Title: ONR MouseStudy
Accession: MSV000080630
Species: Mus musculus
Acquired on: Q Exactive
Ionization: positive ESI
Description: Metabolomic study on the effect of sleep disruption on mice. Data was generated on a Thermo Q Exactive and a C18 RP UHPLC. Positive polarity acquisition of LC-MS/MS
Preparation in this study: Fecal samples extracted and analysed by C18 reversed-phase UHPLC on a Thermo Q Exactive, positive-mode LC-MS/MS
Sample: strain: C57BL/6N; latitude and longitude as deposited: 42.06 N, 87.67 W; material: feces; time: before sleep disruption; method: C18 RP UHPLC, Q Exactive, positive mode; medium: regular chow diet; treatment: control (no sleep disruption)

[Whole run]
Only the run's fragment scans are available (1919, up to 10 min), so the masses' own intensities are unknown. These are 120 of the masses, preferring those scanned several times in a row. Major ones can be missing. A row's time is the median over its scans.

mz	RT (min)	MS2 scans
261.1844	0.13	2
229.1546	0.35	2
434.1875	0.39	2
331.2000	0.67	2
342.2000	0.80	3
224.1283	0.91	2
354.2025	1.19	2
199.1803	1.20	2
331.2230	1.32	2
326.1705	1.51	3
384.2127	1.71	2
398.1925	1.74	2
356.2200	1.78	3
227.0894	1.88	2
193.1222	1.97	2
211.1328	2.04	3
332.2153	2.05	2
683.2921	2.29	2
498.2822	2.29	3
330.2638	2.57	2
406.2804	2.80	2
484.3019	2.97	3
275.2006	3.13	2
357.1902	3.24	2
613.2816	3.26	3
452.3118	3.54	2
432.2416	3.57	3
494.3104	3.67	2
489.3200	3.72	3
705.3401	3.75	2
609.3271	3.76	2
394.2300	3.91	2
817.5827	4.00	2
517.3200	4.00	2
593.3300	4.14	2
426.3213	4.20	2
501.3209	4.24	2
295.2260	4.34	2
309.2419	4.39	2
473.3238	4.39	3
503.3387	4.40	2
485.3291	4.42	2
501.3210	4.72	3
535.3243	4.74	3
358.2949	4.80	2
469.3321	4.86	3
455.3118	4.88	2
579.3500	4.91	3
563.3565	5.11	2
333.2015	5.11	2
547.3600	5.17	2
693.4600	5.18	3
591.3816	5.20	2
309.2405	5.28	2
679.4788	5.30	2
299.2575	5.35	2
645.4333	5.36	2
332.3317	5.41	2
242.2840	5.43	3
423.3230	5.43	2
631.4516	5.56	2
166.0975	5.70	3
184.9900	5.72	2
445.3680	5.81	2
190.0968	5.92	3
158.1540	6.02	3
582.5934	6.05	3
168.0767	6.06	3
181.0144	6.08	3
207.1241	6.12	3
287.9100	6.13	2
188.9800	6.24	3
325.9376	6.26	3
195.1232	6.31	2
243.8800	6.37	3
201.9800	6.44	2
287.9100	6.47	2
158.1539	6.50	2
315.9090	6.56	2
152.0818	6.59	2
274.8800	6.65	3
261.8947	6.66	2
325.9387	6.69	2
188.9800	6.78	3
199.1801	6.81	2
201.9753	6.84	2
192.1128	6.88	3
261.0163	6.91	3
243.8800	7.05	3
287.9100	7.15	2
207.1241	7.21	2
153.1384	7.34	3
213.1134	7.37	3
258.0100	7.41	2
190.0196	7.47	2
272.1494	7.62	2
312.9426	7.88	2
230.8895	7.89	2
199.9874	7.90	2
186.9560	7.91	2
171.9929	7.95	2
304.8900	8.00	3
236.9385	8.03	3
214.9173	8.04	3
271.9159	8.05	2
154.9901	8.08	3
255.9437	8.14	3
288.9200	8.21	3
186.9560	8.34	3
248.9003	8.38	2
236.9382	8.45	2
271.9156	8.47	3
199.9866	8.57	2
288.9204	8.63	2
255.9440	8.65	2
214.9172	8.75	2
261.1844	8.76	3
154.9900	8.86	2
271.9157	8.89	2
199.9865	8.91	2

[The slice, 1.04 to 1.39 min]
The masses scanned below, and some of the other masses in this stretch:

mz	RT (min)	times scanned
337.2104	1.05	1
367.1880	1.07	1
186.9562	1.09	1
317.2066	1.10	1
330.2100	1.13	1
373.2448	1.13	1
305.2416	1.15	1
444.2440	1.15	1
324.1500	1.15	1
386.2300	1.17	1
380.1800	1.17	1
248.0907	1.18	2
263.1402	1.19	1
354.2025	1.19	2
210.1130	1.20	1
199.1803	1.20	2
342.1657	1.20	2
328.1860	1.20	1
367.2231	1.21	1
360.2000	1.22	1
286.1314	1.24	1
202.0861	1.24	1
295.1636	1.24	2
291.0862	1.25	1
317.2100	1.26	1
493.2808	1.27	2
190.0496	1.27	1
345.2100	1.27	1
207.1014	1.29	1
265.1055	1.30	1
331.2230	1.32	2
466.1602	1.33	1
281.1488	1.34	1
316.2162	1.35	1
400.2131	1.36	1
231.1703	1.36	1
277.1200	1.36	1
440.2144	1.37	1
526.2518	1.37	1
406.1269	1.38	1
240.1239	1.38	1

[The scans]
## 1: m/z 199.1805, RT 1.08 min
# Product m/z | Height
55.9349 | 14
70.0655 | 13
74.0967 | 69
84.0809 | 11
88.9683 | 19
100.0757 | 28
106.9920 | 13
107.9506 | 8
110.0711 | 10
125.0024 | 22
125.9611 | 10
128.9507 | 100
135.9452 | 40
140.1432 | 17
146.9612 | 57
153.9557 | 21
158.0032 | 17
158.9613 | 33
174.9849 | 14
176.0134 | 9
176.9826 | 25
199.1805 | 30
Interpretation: Likely formula C11H22N2O ([M+H]+, ion C11H23N2O+). Some main peaks are unassigned, so the spectrum may be mixed.

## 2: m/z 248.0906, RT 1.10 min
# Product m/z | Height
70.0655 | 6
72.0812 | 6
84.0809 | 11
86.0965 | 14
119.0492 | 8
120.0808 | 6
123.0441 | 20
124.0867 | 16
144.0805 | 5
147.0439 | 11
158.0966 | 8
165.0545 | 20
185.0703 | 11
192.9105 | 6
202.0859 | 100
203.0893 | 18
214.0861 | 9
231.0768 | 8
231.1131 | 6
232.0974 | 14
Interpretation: Likely formula C13H13NO4 ([M+H]+, ion C13H14NO4+). Estimated probability 0.82.
Chance of each structure for C13H13NO4 [M+H]+: 40% 2-(but-2-ynoylamino)-3-(4-hydroxyphenyl)propanoic acid, CC#CC(=O)NC(Cc1ccc(O)cc1)C(=O)O; 60% other
Peak assignments: 70.0655: C4H8N+ loss of C9H6O4; 84.0809: C5H10N+ loss of C8H4O4; 119.0492: C8H7O+ loss of C5H7NO3; 120.0808: C8H10N+ loss of C5H4O4; 123.0441: C7H7O2+ loss of C6H7NO2; 144.0805: C10H10N+ loss of C3H4O4; 147.0439: C9H7O2+ loss of C4H7NO2; 158.0966: C11H12N+ loss of C2H2O4; 165.0545: C9H9O3+ loss of C4H5NO; 202.0859: C12H12NO2+ loss of CH2O2

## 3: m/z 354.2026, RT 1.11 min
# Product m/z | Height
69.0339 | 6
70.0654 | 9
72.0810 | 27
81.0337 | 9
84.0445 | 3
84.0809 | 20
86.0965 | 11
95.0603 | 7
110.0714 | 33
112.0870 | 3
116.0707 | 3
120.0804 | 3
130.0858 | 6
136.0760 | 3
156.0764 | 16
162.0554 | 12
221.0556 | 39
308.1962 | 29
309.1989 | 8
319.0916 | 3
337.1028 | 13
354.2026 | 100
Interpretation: Tentative composition C17H28N3O5+. This scan alone may not settle the call. Estimated probability 0.61.
Peak assignments: 69.0339: C4H5O+; 70.0654: C4H8N+; 72.0810: C4H10N+; 81.0337: C5H5O+; 84.0445: C4H6NO+; 84.0809: C5H10N+; 86.0965: C5H12N+; 95.0603: C5H7N2+; 110.0714: C5H8N3+; 112.0870: C5H10N3+; 116.0707: C5H10NO2+; 120.0804: C8H10N+; 130.0858: C6H12NO2+; 136.0760: C8H10NO+; 156.0764: C6H10N3O2+ loss of C11H18O3; 162.0554: C9H8NO2+ loss of C8H20N2O3; 308.1962: C16H26N3O3+ loss of CH2O2; 354.2026: precursor

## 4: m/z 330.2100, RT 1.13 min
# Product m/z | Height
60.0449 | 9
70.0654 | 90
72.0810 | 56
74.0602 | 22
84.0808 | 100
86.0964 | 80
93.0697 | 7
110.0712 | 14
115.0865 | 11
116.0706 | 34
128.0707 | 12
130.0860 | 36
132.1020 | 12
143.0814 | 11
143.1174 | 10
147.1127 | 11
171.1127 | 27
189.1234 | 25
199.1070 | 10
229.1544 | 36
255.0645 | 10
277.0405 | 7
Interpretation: Small ions: 116.0706 C5H10NO2+, 115.0865 C5H11N2O+, 93.0697 C7H9+, 86.0964 C5H12N+, 84.0808 C5H10N+, 74.0602 C3H8NO+, 72.0810 C4H10N+, 70.0654 C4H8N+, 60.0449 C2H6NO+. Possible markers: 86.0964 (leucine or isoleucine immonium), 84.0808 (lysine or pipecolate immonium), 70.0654 (proline immonium). Formula candidates: C17H32NO3S+, score 0.47. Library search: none.

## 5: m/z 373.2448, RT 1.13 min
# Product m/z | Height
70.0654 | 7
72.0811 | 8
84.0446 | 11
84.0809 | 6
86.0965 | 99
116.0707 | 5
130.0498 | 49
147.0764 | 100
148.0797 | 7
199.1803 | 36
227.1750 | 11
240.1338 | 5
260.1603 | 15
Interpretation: [M+H]+ of C17H32N4O5; a weak lead is Ile-Ile-Gln, CCC(C)C(N)C(=O)NC(C(=O)NC(CCC(N)=O)C(=O)O)C(C)CC or something close to it. Estimated probability 0.52.
Chance of each structure for C17H32N4O5 [M+H]+: 12% Ile-Ile-Gln, CCC(C)C(N)C(=O)NC(C(=O)NC(CCC(N)=O)C(=O)O)C(C)CC; 4% Ile-Leu-Gln, CCC(C)C(N)C(=O)NC(CC(C)C)C(=O)NC(CCC(N)=O)C(=O)O; 3% Leu-Leu-Gln, CC(C)CC(N)C(=O)NC(CC(C)C)C(=O)NC(CCC(N)=O)C(=O)O; 81% other
Peak assignments: 70.0654: C4H8N+; 72.0811: C4H10N+; 84.0446: C4H6NO+; 84.0809: C5H10N+; 86.0965: C5H12N+; 116.0707: C5H10NO2+; 130.0498: C5H8NO3+; 147.0764: C5H11N2O3+; 199.1803: C11H23N2O+ loss of C6H10N2O4; 227.1750: C12H23N2O2+ loss of C5H10N2O3; 240.1338: C11H18N3O3+ loss of C6H15NO2; 260.1603: C11H22N3O4+ loss of C6H11NO

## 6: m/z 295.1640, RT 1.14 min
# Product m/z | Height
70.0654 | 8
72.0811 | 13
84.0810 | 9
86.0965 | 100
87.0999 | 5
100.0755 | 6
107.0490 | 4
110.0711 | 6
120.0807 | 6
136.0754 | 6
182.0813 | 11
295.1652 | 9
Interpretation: Likely formula C15H22N2O4 ([M+H]+, ion C15H23N2O4+). Estimated probability 0.96.
Chance of each structure for C15H22N2O4 [M+H]+: 27% Ile-Tyr, CCC(C)C(N)C(=O)NC(Cc1ccc(O)cc1)C(=O)O; 11% H-Leu-Tyr-OH, CC(C)CC(N)C(=O)NC(Cc1ccc(O)cc1)C(=O)O; 62% other
Peak assignments: 70.0654: C4H8N+; 72.0811: C4H10N+; 84.0810: C5H10N+; 86.0965: C5H12N+; 100.0755: C5H10NO+ loss of C10H13NO3; 107.0490: C7H7O+ loss of C8H16N2O3; 120.0807: C8H10N+ loss of C7H13NO4; 136.0754: C8H10NO+ loss of C7H13NO3; 182.0813: C9H12NO3+ loss of C6H11NO; 295.1652: precursor

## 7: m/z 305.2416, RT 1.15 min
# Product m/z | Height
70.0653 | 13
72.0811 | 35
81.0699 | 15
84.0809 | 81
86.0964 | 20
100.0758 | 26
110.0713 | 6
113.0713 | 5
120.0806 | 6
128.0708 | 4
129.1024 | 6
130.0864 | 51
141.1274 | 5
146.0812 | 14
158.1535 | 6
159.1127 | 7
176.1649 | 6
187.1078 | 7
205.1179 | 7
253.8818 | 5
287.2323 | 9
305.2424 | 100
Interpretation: Likely formula C15H32N2O4 ([M+H]+, ion C15H33N2O4+). Estimated probability 0.88. Likely class: Carboxylic acids and derivatives.
Peak assignments: 70.0653: C4H8N+; 72.0811: C4H10N+; 81.0699: C6H9+; 84.0809: C5H10N+; 86.0964: C5H12N+; 100.0758: C5H10NO+; 113.0713: C5H9N2O+; 120.0806: C8H10N+; 128.0708: C6H10NO2+; 129.1024: C6H13N2O+ loss of C9H20O3; 130.0864: C6H12NO2+ loss of C9H21NO2; 141.1274: C9H17O+ loss of C6H16N2O3; 146.0812: C6H12NO3+ loss of C9H21NO; 158.1535: C9H20NO+ loss of C6H13NO3; 159.1127: C7H15N2O2+ loss of C8H18O2; 176.1649: C9H22NO2+ loss of C6H11NO2; 205.1179: C8H17N2O4+ loss of C7H16; 287.2323: C15H31N2O3+ loss of H2O; 305.2424: precursor

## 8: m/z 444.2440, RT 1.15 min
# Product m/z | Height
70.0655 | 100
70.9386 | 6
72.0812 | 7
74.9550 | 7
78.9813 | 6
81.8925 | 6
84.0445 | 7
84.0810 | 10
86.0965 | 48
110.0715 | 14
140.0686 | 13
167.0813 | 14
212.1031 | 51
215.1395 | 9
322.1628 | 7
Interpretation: Likely formula C19H33N5O7 ([M+H]+, ion C19H34N5O7+). This scan alone may not settle the call. Estimated probability 0.85.
Peak assignments: 70.0655: C4H8N+; 72.0812: C4H10N+; 84.0445: C4H6NO+; 84.0810: C5H10N+; 86.0965: C5H12N+; 110.0715: C5H8N3+; 140.0686: C5H8N4O+•; 167.0813: C8H11N2O2+; 212.1031: C9H14N3O3+; 215.1395: C10H19N2O3+

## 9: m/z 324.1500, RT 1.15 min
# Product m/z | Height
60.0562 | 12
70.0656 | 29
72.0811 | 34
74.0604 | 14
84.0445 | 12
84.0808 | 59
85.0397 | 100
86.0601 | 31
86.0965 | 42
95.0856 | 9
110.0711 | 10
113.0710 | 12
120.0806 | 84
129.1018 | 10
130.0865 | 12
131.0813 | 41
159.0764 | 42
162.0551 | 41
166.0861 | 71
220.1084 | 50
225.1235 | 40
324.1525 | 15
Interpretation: Small ions: 131.0813 C5H11N2O2+, 120.0806 C8H10N+, 113.0710 C5H9N2O+, 95.0856 C7H11+, 86.0965 C5H12N+, 86.0601 C4H8NO+, 85.0397 C3H5N2O+, 84.0808 C5H10N+, 84.0445 C4H6NO+, 74.0604 C3H8NO+, 72.0811 C4H10N+, 70.0656 C4H8N+. Possible markers: 120.0806 (phenylalanine immonium), 86.0965 (leucine or isoleucine immonium), 84.0808 (lysine or pipecolate immonium). Formula candidates: C10H22N5O7+, score 0.08. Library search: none.

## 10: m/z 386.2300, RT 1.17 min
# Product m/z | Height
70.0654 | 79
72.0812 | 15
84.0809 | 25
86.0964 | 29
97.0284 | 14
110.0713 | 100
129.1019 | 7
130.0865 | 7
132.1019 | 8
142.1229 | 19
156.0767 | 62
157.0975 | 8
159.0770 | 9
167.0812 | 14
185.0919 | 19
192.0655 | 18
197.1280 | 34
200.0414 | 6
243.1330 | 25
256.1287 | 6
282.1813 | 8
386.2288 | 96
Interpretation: Tentative composition C18H32N3O6+. This scan alone may not settle the call. Estimated probability 0.57.
Peak assignments: 70.0654: C4H8N+; 72.0812: C4H10N+; 84.0809: C5H10N+; 86.0964: C5H12N+; 97.0284: C5H5O2+; 110.0713: C5H8N3+; 129.1019: C6H13N2O+; 130.0865: C6H12NO2+; 132.1019: C6H14NO2+; 142.1229: C8H16NO+; 156.0767: C6H10N3O2+; 157.0975: C7H13N2O2+; 159.0770: C6H11N2O3+; 167.0812: C8H11N2O2+; 185.0919: C8H13N2O3+; 192.0655: C10H10NO3+; 197.1280: C10H17N2O2+ loss of C8H15NO4; 243.1330: C11H19N2O4+ loss of C7H13NO2; 256.1287: C11H18N3O4+ loss of C7H14O2; 282.1813: C14H24N3O3+ loss of C4H8O3; 386.2288: precursor

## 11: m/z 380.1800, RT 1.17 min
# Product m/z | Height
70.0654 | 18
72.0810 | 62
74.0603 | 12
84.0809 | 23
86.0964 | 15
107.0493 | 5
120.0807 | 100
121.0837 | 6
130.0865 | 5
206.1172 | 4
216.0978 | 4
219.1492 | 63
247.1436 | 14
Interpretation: [M+H]+ of C18H25N3O6; a weak lead is Val-Phe-Asp, CC(C)C(N)C(=O)NC(Cc1ccccc1)C(=O)NC(CC(=O)O)C(=O)O or something close to it. Estimated probability 0.61. Likely class: Polypeptides.
Peak assignments: 70.0654: C4H8N+; 72.0810: C4H10N+; 74.0603: C3H8NO+; 84.0809: C5H10N+; 86.0964: C5H12N+; 107.0493: C7H7O+; 120.0807: C8H10N+; 130.0865: C6H12NO2+; 206.1172: C12H16NO2+ loss of C6H10N2O4; 216.0978: C8H14N3O4+ loss of C10H12O2; 219.1492: C13H19N2O+ loss of C5H7NO5; 247.1436: C14H19N2O2+ loss of C4H7NO4

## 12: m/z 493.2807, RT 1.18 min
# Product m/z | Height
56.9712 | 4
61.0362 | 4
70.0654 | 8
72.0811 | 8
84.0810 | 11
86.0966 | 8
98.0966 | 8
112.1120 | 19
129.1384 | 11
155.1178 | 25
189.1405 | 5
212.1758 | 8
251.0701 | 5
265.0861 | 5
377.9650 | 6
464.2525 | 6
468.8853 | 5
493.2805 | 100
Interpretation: [M+H]+ of C28H36N4O4; a weak lead is O=C1C2c3cc(ccc3OC2c2ccc(O)cc2)C2CC(O)=NCCCN1CCCCNCCCN2 or something close to it. Estimated probability 0.52. Likely class: 2-arylbenzofuran flavonoids.
Chance of each structure for C28H36N4O4 [M+H]+: 36% O=C1C2c3cc(ccc3OC2c2ccc(O)cc2)C2CC(O)=NCCCN1CCCCNCCCN2; 12% O=C1CC2NCCCNCCCCN(CCCN1)C(=O)C1c3c(cccc32)OC1c1ccc(O)cc1; 9% O=C1CC2NCCCNCCCCN(CCCN1)C(=O)C=Cc1ccc(O)c(c1)Oc1ccc2cc1; 6% O=C1CC2NCCCCNCCCN(CCCN1)C(=O)C1c3cc2ccc3OC1c1ccc(O)cc1; 37% other
Peak assignments: 70.0654: C4H8N+; 72.0811: C4H10N+; 84.0810: C5H10N+; 86.0966: C5H12N+; 98.0966: C6H12N+; 112.1120: C7H14N+; 129.1384: C7H17N2+; 155.1178: C8H15N2O+; 212.1758: C11H22N3O+; 251.0701: C16H11O3+; 265.0861: C17H13O3+; 464.2525: C27H34N3O4+ loss of CH3N; 493.2805: precursor

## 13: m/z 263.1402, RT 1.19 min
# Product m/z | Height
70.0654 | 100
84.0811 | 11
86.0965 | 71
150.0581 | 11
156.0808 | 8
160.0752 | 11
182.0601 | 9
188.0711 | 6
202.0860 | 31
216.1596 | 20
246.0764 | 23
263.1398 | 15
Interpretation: Likely formula C14H18N2O3 ([M+H]+, ion C14H19N2O3+). Estimated probability 0.74.
Peak assignments: 70.0654: C4H8N+ loss of C10H11NO3; 84.0811: C5H10N+ loss of C9H9NO3; 86.0965: C5H12N+ loss of C9H7NO3; 156.0808: C11H10N+ loss of C3H9NO3; 160.0752: C10H10NO+ loss of C4H9NO2; 182.0601: C12H8NO+; 188.0711: C11H10NO2+ loss of C3H9NO; 202.0860: C12H12NO2+ loss of C2H7NO; 263.1398: precursor

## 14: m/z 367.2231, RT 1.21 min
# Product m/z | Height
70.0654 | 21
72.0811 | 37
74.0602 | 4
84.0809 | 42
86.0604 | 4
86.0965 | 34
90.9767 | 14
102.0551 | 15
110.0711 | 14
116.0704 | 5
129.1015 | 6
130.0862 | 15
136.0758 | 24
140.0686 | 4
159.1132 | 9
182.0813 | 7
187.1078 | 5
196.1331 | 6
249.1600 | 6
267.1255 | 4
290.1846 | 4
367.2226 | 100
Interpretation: Small ions: 116.0704 C5H10NO2+, 102.0551 C4H8NO2+, 86.0965 C5H12N+, 86.0604 C4H8NO+, 84.0809 C5H10N+, 74.0602 C3H8NO+, 72.0811 C4H10N+, 70.0654 C4H8N+. Possible markers: 86.0965 (leucine or isoleucine immonium), 84.0809 (lysine or pipecolate immonium), 70.0654 (proline immonium). Formula candidates: C19H31N2O5+, score 0.34. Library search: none.

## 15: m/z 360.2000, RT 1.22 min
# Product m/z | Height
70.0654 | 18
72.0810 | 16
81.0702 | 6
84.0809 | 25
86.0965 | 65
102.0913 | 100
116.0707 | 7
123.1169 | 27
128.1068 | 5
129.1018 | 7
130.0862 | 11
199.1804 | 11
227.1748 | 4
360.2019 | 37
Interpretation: Small ions: 123.1169 C9H15+, 116.0707 C5H10NO2+, 86.0965 C5H12N+, 84.0809 C5H10N+, 81.0702 C6H9+, 72.0810 C4H10N+, 70.0654 C4H8N+. Possible markers: 86.0965 (leucine or isoleucine immonium), 84.0809 (lysine or pipecolate immonium), 70.0654 (proline immonium). Formula: undetermined. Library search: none.

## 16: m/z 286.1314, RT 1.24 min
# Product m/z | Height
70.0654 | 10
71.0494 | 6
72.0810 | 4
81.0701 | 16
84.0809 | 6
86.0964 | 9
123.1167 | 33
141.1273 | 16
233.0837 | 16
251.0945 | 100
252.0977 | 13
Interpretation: Tentative composition C10H24NO6S+. Estimated probability 0.70.
Peak assignments: 71.0494: C4H7O+; 81.0701: C6H9+; 123.1167: C9H15+; 141.1273: C9H17O+; 233.0837: C10H17O4S+ loss of 2 H2O + NH3; 251.0945: C10H19O5S+ loss of H2O + NH3

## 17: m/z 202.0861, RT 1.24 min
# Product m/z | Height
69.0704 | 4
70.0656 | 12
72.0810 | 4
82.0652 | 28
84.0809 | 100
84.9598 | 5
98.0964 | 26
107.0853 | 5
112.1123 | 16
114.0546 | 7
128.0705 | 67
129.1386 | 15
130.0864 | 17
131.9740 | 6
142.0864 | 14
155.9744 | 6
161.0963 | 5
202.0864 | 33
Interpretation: Tentative composition C12H12NO2+. This ion alone may not settle the call.

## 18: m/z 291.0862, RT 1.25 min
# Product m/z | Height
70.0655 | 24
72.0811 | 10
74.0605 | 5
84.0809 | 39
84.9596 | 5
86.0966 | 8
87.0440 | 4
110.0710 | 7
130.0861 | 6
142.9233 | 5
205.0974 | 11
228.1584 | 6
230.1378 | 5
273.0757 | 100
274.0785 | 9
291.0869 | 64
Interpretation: Mass differences fit H2O to 273.0757. Small ions: 86.0966 C5H12N+, 84.0809 C5H10N+, 72.0811 C4H10N+, 70.0655 C4H8N+. Possible markers: 84.0809 (lysine or pipecolate immonium), 70.0655 (proline immonium). Formula: undetermined. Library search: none.

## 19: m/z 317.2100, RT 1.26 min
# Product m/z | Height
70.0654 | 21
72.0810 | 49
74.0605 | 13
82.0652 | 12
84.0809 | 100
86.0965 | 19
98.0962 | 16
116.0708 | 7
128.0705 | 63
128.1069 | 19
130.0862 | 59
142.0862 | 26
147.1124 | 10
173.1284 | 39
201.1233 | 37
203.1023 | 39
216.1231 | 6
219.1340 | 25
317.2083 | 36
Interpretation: Small ions: 116.0708 C5H10NO2+, 98.0962 C6H12N+, 86.0965 C5H12N+, 84.0809 C5H10N+, 82.0652 C5H8N+, 74.0605 C3H8NO+, 72.0810 C4H10N+, 70.0654 C4H8N+. Possible markers: 86.0965 (leucine or isoleucine immonium), 84.0809 (lysine or pipecolate immonium), 70.0654 (proline immonium). Formula: undetermined. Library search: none.

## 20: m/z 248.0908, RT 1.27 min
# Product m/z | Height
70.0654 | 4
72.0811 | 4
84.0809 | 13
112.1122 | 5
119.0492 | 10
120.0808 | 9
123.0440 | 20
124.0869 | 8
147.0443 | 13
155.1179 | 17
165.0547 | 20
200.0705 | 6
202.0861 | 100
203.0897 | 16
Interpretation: Likely formula C13H13NO4 ([M+H]+, ion C13H14NO4+). Estimated probability 0.83.
Chance of each structure for C13H13NO4 [M+H]+: 40% 2-(but-2-ynoylamino)-3-(4-hydroxyphenyl)propanoic acid, CC#CC(=O)NC(Cc1ccc(O)cc1)C(=O)O; 60% other
Peak assignments: 70.0654: C4H8N+ loss of C9H6O4; 84.0809: C5H10N+ loss of C8H4O4; 119.0492: C8H7O+ loss of C5H7NO3; 120.0808: C8H10N+ loss of C5H4O4; 123.0440: C7H7O2+ loss of C6H7NO2; 147.0443: C9H7O2+ loss of C4H7NO2; 165.0547: C9H9O3+ loss of C4H5NO; 200.0705: C12H10NO2+ loss of CH4O2; 202.0861: C12H12NO2+ loss of CH2O2

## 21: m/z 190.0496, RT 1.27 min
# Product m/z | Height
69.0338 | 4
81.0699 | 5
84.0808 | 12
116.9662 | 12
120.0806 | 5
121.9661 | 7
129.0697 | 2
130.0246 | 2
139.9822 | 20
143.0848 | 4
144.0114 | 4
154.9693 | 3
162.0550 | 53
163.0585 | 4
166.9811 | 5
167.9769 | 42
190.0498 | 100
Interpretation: Tentatively Kynurenic acid, O=C(O)c1cc(=O)c2ccccc2[nH]1 (C10H7NO3, [M+H]+).

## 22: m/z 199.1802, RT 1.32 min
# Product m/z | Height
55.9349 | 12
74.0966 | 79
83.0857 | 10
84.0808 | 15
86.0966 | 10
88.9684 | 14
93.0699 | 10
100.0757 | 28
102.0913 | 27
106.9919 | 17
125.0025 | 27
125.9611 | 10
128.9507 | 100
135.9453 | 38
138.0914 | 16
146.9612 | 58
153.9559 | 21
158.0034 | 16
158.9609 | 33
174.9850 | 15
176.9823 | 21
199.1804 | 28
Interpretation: Likely formula C11H22N2O ([M+H]+, ion C11H23N2O+). Some main peaks are unassigned, so the spectrum may be mixed.

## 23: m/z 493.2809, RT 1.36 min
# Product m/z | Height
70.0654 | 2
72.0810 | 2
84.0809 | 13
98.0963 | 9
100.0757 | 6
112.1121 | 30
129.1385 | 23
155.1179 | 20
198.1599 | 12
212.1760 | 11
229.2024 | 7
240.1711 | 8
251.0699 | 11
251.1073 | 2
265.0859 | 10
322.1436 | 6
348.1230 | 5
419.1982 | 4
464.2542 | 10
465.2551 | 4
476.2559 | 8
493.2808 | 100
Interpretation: [M+H]+ of C28H36N4O4; a weak lead is O=C1C2c3cc(ccc3OC2c2ccc(O)cc2)C2CC(O)=NCCCN1CCCCNCCCN2 or something close to it. Estimated probability 0.52. Likely class: 2-arylbenzofuran flavonoids.
Chance of each structure for C28H36N4O4 [M+H]+: 36% O=C1C2c3cc(ccc3OC2c2ccc(O)cc2)C2CC(O)=NCCCN1CCCCNCCCN2; 12% O=C1CC2NCCCNCCCCN(CCCN1)C(=O)C1c3c(cccc32)OC1c1ccc(O)cc1; 9% O=C1CC2NCCCNCCCCN(CCCN1)C(=O)C=Cc1ccc(O)c(c1)Oc1ccc2cc1; 6% O=C1CC2NCCCCNCCCN(CCCN1)C(=O)C1c3cc2ccc3OC1c1ccc(O)cc1; 37% other
Peak assignments: 70.0654: C4H8N+; 72.0810: C4H10N+; 84.0809: C5H10N+; 98.0963: C6H12N+; 100.0757: C5H10NO+; 112.1121: C7H14N+; 129.1385: C7H17N2+; 155.1179: C8H15N2O+; 198.1599: C10H20N3O+; 212.1760: C11H22N3O+; 229.2024: C11H25N4O+; 240.1711: C12H22N3O2+; 251.0699: C16H11O3+; 251.1073: C17H15O2+; 265.0859: C17H13O3+; 322.1436: C20H20NO3+ loss of C8H17N3O; 348.1230: C21H18NO4+ loss of C7H19N3; 419.1982: C25H27N2O4+ loss of C3H10N2; 464.2542: C27H34N3O4+ loss of CH3N; 476.2559: C28H34N3O4+ loss of NH3; 493.2808: precursor

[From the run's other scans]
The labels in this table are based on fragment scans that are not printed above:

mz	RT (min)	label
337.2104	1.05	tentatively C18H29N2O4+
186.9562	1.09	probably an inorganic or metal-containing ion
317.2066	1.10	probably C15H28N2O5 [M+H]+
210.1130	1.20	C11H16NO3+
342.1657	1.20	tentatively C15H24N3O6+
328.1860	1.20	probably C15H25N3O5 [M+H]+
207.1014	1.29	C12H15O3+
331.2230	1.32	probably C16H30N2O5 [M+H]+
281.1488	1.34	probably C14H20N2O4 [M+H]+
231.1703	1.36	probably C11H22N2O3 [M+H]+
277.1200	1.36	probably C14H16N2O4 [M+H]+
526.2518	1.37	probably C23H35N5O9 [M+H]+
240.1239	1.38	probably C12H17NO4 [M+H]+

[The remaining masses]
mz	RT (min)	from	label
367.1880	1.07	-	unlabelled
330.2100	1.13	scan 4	unlabelled
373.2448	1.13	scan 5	tentatively Ile-Ile-Gln or an isomer, C17H32N4O5 [M+H]+
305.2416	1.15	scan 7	probably C15H32N2O4 [M+H]+
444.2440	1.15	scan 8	probably C19H33N5O7 [M+H]+
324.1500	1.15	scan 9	unlabelled
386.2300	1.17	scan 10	tentatively C18H32N3O6+
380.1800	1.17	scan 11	tentatively Val-Phe-Asp or an isomer, C18H25N3O6 [M+H]+
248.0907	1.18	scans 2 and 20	probably C13H13NO4 [M+H]+
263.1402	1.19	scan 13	probably C14H18N2O3 [M+H]+
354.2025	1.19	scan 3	tentatively C17H28N3O5+
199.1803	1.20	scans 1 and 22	probably C11H22N2O [M+H]+ (the spectrum may be mixed)
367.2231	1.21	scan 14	unlabelled
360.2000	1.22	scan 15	unlabelled
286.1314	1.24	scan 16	tentatively C10H24NO6S+
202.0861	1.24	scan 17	tentatively C12H12NO2+
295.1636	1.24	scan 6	probably C15H22N2O4 [M+H]+
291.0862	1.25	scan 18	unlabelled
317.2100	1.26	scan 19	unlabelled
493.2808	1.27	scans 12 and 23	tentatively O=C1C2c3cc(ccc3OC2c2ccc(O)cc2)C2CC(O)=NCCCN1CCCCNCCCN2 or an isomer, C28H36N4O4 [M+H]+
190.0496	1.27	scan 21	tentatively Kynurenic acid, C10H7NO3 [M+H]+
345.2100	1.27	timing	probably [M+NH4]+ of the molecule that gives 328.1860 (C15H25N3O5)
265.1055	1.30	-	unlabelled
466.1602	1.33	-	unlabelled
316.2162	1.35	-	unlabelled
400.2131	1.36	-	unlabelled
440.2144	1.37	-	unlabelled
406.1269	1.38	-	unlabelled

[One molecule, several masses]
- At 1.20 min, 2 masses probably come from one molecule, C15H25N3O5: 328.1860 [M+H]+ and 345.2100 [M+NH4]+.